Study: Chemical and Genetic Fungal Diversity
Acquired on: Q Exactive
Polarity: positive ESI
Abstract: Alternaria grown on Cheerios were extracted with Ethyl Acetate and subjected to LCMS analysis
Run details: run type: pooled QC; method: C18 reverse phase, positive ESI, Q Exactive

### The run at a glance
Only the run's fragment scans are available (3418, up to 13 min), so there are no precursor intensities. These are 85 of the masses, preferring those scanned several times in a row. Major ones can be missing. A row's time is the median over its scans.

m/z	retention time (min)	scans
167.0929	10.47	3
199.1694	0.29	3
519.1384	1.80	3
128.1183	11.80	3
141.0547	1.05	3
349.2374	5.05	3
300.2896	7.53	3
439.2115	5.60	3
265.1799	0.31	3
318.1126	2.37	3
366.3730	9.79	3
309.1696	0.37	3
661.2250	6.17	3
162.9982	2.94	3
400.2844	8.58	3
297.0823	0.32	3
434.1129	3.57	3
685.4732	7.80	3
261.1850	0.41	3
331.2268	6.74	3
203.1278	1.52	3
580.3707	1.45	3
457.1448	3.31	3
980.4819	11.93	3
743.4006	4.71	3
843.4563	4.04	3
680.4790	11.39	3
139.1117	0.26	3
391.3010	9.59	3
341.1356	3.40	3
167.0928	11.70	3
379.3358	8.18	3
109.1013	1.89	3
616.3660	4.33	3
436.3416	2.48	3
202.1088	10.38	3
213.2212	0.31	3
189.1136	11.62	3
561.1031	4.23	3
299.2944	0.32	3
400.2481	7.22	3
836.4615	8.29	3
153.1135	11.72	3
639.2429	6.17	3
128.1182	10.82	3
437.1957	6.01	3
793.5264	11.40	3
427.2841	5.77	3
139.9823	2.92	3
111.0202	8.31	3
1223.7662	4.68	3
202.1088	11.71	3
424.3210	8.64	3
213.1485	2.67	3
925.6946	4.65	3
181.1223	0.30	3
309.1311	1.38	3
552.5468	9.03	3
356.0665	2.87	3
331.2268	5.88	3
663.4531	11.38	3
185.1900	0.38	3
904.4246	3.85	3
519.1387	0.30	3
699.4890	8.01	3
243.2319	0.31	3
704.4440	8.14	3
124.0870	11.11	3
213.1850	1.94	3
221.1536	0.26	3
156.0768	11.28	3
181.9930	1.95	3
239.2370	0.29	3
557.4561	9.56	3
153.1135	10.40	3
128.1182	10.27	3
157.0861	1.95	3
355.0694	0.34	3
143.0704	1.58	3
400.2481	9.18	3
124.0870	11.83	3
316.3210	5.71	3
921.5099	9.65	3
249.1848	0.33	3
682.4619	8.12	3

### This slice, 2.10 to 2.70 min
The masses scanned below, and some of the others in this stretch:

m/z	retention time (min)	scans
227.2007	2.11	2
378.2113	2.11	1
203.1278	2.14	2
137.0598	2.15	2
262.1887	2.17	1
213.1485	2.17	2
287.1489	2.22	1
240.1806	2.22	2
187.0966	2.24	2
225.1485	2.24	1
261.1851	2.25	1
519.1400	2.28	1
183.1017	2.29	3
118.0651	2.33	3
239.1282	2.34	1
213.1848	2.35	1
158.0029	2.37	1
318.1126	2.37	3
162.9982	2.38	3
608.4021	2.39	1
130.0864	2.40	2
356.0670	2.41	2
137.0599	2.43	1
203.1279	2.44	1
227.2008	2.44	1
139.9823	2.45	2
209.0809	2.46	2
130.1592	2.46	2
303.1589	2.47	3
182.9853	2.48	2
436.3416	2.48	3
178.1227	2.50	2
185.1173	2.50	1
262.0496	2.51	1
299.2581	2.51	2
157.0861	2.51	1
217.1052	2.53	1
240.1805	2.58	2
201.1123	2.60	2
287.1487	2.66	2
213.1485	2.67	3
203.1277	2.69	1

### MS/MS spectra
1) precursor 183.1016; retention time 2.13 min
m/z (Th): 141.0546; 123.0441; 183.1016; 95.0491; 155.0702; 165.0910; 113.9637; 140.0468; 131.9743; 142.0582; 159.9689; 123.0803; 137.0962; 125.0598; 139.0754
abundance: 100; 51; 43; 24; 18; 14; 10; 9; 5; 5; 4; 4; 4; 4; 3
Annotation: Assigned product ions: 141.0546 C7H9O3+, 123.0441 C7H7O2+, 95.0491 C6H7O+. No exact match. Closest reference: 2-Methyl-5-(prop-1-en-2-yl)cyclohex-3-enone, C=C(C)C1C=CC(C)C(=O)C1 ([M+H]+ 151.1117), shifted by +31.9898 (+O2). 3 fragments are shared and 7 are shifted. So [M+H]+ of C10H14O3. The formula is firmer than the structure.

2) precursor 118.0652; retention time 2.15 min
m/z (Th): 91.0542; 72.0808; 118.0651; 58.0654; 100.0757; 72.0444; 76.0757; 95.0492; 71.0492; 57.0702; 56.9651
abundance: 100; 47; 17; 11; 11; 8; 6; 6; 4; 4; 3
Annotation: Ion formula C8H8N+; adduct and structure open.

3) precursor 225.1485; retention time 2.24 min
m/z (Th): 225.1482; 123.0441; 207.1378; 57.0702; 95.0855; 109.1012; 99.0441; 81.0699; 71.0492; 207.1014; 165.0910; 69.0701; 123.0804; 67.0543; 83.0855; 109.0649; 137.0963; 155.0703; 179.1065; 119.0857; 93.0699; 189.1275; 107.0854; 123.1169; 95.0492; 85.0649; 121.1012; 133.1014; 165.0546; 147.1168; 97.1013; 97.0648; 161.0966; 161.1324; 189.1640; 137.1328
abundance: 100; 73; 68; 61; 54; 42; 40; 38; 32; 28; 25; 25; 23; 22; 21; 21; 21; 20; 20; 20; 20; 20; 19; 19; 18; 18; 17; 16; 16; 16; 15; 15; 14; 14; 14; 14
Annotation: Ion C13H21O3+, likely [M+H]+ of C13H20O3; structure open.

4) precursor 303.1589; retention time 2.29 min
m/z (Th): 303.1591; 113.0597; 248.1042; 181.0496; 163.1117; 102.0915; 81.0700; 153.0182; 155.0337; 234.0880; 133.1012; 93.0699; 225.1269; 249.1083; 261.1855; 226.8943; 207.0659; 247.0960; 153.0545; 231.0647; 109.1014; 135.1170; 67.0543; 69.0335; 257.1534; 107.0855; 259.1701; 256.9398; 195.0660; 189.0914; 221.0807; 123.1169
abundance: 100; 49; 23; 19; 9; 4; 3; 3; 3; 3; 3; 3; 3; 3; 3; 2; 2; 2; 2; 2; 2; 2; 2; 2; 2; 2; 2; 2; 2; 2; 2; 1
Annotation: Ion formula C18H23O4+; adduct and structure open.

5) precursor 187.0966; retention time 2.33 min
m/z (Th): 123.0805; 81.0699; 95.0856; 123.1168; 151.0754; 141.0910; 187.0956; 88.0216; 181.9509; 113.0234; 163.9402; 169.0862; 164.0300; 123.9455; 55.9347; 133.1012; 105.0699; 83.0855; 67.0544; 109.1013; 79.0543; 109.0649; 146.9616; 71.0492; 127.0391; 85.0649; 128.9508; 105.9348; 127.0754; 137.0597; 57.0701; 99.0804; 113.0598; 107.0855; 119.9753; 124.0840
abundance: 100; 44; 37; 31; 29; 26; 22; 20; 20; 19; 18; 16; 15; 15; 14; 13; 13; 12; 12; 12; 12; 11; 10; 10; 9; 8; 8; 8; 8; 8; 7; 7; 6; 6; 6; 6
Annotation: Fragment formulas: 151.0754 C9H11O2+, 123.0805 C8H11O+, 95.0856 C7H11+, 81.0699 C6H9+. Ion formula C9H15O4+; adduct and structure open.

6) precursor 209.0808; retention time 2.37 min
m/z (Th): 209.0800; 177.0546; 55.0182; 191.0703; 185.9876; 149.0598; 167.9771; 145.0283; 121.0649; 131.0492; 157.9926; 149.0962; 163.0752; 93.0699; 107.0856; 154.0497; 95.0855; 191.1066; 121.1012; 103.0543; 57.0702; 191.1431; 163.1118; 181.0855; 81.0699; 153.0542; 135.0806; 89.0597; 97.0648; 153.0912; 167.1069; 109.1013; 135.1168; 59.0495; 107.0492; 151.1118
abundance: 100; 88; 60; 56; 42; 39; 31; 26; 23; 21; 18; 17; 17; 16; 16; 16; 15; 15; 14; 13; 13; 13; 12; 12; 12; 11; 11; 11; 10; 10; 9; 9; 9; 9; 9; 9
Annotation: Ion formula C11H13O4+; adduct and structure open. May be an in-source fragment.

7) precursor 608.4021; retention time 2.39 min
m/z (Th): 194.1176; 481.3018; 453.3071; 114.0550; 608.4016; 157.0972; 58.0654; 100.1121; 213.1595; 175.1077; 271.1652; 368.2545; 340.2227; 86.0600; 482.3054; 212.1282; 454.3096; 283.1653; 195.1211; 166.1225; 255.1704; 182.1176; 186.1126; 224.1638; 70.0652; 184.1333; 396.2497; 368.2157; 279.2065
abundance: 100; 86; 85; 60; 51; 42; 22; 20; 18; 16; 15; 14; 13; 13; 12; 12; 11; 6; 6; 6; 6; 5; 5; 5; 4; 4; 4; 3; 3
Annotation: Peaks explained: 481.3018 C24H41N4O6+, 453.3071 C23H41N4O5+, 194.1176 C11H16NO2+, 114.0550 C5H8NO2+. Ion C31H54N5O7+, likely [M+H]+ of C31H53N5O7; structure open.
Ranked candidates for C31H53N5O7 [M+H]+:
7% CCC(C)C1NC(=O)C2CCCN2C(=O)C(C(C)CC)OC(=O)CCNC(=O)C(C)N(C)C(=O)C(C(C)CC)N(C)C1=O
6% CCC(C)C1N=C(O)C2CCCN2C(=O)C(CC(C)C)OC(=O)CCN=C(O)C(C)N(C)C(=O)C(C(C)CC)N(C)C1=O
87% not listed

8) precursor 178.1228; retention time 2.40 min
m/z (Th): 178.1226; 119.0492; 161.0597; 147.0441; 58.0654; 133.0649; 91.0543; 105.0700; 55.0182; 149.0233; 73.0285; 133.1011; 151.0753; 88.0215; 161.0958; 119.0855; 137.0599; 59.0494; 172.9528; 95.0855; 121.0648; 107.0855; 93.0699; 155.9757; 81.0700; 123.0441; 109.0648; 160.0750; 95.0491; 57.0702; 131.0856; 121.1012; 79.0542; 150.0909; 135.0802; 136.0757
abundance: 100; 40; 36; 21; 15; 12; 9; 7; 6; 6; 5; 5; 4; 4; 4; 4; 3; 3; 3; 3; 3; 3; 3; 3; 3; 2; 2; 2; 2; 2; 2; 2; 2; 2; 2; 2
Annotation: Assigned ions: 133.0649 C9H9O+, 119.0492 C8H7O+, 91.0543 C7H7+, 58.0654 C3H8N+. Ion formula C11H16NO+; adduct and structure open.
Ranked candidates for C11H16NO [M]+:
25% (2-formylphenyl)methyl-trimethylazanium, C[N+](C)(C)Cc1ccccc1C=O
4% trimethyl(phenacyl)azanium, C[N+](C)(C)CC(=O)c1ccccc1
3% (3-formylphenyl)methyl-trimethylazanium, C[N+](C)(C)Cc1cccc(C=O)c1
68% not listed

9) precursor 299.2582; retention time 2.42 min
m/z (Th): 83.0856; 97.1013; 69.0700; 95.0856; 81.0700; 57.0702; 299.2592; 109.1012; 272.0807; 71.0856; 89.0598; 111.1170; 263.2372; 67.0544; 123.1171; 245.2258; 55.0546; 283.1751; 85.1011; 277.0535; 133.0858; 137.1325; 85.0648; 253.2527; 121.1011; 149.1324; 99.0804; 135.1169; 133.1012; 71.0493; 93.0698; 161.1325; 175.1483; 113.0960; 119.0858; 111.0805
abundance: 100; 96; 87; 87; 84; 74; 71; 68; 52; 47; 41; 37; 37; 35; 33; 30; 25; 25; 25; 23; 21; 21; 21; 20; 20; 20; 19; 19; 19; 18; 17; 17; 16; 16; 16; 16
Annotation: Ion formula C18H35O3+; adduct and structure open.

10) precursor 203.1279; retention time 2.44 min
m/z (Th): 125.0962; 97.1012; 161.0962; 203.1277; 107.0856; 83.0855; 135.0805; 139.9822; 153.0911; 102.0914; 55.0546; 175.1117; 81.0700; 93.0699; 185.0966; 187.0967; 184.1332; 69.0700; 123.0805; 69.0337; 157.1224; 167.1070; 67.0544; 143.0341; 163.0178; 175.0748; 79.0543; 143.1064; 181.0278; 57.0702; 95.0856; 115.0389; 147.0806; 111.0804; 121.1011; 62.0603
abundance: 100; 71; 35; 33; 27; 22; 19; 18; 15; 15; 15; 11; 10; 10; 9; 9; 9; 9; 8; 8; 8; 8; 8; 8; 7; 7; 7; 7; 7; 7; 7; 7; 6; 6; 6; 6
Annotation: Assigned product ions: 153.0911 C9H13O2+, 135.0805 C9H11O+, 125.0962 C8H13O+, 107.0856 C8H11+, 97.1012 C7H13+, 83.0855 C6H11+. Ion C10H19O4+, likely [M+H]+ of C10H18O4; structure open.
Ranked candidates for C10H18O4 [M+H]+:
26% COC(=O)CCCCCCCC(=O)O
12% Sebacic acid, O=C(O)CCCCCCCCC(=O)O
62% not listed

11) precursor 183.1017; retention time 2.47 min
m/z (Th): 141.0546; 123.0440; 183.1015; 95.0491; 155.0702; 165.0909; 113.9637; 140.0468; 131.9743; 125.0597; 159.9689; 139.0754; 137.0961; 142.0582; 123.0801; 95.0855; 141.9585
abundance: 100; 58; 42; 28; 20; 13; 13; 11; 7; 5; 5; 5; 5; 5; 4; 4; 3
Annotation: Assigned ions: 141.0546 C7H9O3+, 123.0440 C7H7O2+, 95.0491 C6H7O+. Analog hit: 2-Methyl-5-(prop-1-en-2-yl)cyclohex-3-enone | C=C(C)C1C=CC(C)C(=O)C1 | [M+H]+ | delta +31.9898 | +O2. 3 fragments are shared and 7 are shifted. So [M+H]+ of C10H14O3. Treat the relationship as a lead only.

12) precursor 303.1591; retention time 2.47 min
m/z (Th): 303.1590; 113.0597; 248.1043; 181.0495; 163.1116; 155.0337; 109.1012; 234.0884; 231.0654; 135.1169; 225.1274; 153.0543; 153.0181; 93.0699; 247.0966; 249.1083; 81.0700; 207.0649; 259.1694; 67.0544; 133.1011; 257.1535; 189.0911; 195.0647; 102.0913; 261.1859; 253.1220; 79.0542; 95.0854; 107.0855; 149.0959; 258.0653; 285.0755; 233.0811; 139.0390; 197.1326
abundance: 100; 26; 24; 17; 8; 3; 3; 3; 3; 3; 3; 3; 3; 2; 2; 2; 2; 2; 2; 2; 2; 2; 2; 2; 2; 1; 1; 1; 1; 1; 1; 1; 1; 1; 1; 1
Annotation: Ion formula C18H23O4+; adduct and structure open.

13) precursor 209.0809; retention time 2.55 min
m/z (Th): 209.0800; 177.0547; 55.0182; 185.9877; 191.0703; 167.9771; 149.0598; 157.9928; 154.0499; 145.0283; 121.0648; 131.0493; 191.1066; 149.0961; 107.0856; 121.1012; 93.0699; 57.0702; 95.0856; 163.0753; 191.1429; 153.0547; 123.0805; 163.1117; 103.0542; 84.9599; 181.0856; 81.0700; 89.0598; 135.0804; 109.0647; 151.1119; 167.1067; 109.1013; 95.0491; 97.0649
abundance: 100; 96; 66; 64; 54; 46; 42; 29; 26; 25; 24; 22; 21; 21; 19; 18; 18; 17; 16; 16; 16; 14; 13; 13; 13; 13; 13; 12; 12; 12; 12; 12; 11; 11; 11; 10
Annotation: Fragment formulas: 191.0703 C11H11O3+, 177.0547 C10H9O3+, 149.0598 C9H9O2+, 145.0283 C9H5O2+, 121.0648 C8H9O+, 55.0182 C3H3O+. Ion formula C11H13O4+; adduct and structure open. May be an in-source fragment.

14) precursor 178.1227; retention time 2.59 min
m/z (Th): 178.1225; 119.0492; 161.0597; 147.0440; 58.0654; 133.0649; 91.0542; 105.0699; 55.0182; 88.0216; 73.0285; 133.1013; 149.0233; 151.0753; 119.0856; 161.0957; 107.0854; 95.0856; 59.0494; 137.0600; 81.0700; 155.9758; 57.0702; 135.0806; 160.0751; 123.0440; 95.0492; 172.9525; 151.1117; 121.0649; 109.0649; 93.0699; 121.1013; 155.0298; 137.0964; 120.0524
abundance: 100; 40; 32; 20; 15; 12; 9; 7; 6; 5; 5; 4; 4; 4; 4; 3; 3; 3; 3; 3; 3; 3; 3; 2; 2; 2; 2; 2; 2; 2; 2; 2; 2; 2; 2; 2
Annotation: Ion formula C11H16NO+; adduct and structure open.
Ranked candidates for C11H16NO [M]+:
33% trimethyl(phenacyl)azanium, C[N+](C)(C)CC(=O)c1ccccc1
67% not listed

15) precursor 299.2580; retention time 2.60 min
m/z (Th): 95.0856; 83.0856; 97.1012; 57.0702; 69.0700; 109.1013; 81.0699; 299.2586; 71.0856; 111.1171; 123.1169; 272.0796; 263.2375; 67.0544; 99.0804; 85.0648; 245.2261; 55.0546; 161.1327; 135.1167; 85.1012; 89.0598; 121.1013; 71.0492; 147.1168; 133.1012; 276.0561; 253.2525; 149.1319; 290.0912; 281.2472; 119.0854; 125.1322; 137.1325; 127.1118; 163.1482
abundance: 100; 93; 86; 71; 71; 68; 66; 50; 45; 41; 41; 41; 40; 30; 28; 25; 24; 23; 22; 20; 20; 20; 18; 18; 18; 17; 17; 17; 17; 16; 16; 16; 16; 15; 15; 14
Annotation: Ion formula C18H35O3+; adduct and structure open. Class: Fatty Acyls.

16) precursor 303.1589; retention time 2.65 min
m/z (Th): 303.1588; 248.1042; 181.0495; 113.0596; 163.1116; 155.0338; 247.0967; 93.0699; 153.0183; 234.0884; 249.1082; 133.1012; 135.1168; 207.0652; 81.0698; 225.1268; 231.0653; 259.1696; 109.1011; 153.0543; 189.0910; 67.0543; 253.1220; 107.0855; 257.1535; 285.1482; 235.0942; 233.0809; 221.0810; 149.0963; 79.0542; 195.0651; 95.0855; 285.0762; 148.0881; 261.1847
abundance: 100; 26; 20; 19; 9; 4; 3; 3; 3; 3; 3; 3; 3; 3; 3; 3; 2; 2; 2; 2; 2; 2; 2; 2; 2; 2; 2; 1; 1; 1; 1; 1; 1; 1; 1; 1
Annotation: Ion formula C18H23O4+; adduct and structure open.

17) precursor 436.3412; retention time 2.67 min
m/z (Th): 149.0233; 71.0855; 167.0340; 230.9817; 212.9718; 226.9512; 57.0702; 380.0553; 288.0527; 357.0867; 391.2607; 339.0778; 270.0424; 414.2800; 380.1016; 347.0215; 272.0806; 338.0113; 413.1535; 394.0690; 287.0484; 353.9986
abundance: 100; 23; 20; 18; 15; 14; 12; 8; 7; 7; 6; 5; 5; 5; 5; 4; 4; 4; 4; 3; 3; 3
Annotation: Fragments: 167.0340 C8H7O4+, 149.0233 C8H5O3+, 71.0855 C5H11+, 57.0702 C4H9+. Ion formula C26H46NO4+; adduct and structure open.
Ranked candidates for C26H42O4 [M+NH4]+:
39% Diisononyl phthalate, CC(C)CCCCCCOC(=O)c1ccccc1C(=O)OCCCCCCC(C)C
4% Dinonyl phthalate, CCCCCCCCCOC(=O)c1ccccc1C(=O)OCCCCCCCCC
57% not listed

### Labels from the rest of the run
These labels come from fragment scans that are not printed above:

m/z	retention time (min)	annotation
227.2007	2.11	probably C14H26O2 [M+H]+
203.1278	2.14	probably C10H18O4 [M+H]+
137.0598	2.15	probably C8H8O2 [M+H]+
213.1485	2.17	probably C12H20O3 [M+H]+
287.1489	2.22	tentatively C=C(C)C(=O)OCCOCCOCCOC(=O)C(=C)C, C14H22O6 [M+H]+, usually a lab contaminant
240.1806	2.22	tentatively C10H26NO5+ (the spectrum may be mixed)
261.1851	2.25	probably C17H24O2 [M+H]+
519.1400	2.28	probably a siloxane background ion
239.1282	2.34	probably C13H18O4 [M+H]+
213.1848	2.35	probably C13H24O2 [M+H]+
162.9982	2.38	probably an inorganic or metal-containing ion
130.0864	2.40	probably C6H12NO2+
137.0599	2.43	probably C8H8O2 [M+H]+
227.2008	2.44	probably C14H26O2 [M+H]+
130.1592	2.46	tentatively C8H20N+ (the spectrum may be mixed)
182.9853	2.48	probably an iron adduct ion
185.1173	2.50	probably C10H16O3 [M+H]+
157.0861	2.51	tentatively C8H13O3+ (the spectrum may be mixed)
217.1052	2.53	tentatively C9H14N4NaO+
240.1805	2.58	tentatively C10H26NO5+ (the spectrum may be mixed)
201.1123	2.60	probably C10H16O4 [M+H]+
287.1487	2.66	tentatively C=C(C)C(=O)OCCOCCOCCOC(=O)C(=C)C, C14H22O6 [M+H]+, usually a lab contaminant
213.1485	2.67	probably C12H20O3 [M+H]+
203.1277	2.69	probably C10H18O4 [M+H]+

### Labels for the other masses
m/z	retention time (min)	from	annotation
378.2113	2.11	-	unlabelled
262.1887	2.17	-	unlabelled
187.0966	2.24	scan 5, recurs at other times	C9H15O4+ (perhaps background, or a peak's tail)
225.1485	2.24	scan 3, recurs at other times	probably C13H20O3 [M+H]+ (perhaps background, or a peak's tail)
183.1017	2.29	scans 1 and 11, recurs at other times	probably C10H14O3 [M+H]+ (perhaps background, or a peak's tail)
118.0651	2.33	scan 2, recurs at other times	C8H8N+ (perhaps background, or a peak's tail)
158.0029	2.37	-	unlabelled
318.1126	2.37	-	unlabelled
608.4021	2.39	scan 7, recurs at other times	probably C31H53N5O7 [M+H]+ (perhaps background, or a peak's tail)
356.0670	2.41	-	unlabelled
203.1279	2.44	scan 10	probably C10H18O4 [M+H]+
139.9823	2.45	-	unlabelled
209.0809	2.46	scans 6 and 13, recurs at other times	C11H13O4+ (perhaps background, or a peak's tail)
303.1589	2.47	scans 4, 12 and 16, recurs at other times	C18H23O4+ (perhaps background, or a peak's tail)
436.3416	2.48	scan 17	C26H46NO4+
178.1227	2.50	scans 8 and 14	C11H16NO+
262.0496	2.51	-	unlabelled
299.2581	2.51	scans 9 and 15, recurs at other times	C18H35O3+ (perhaps background, or a peak's tail)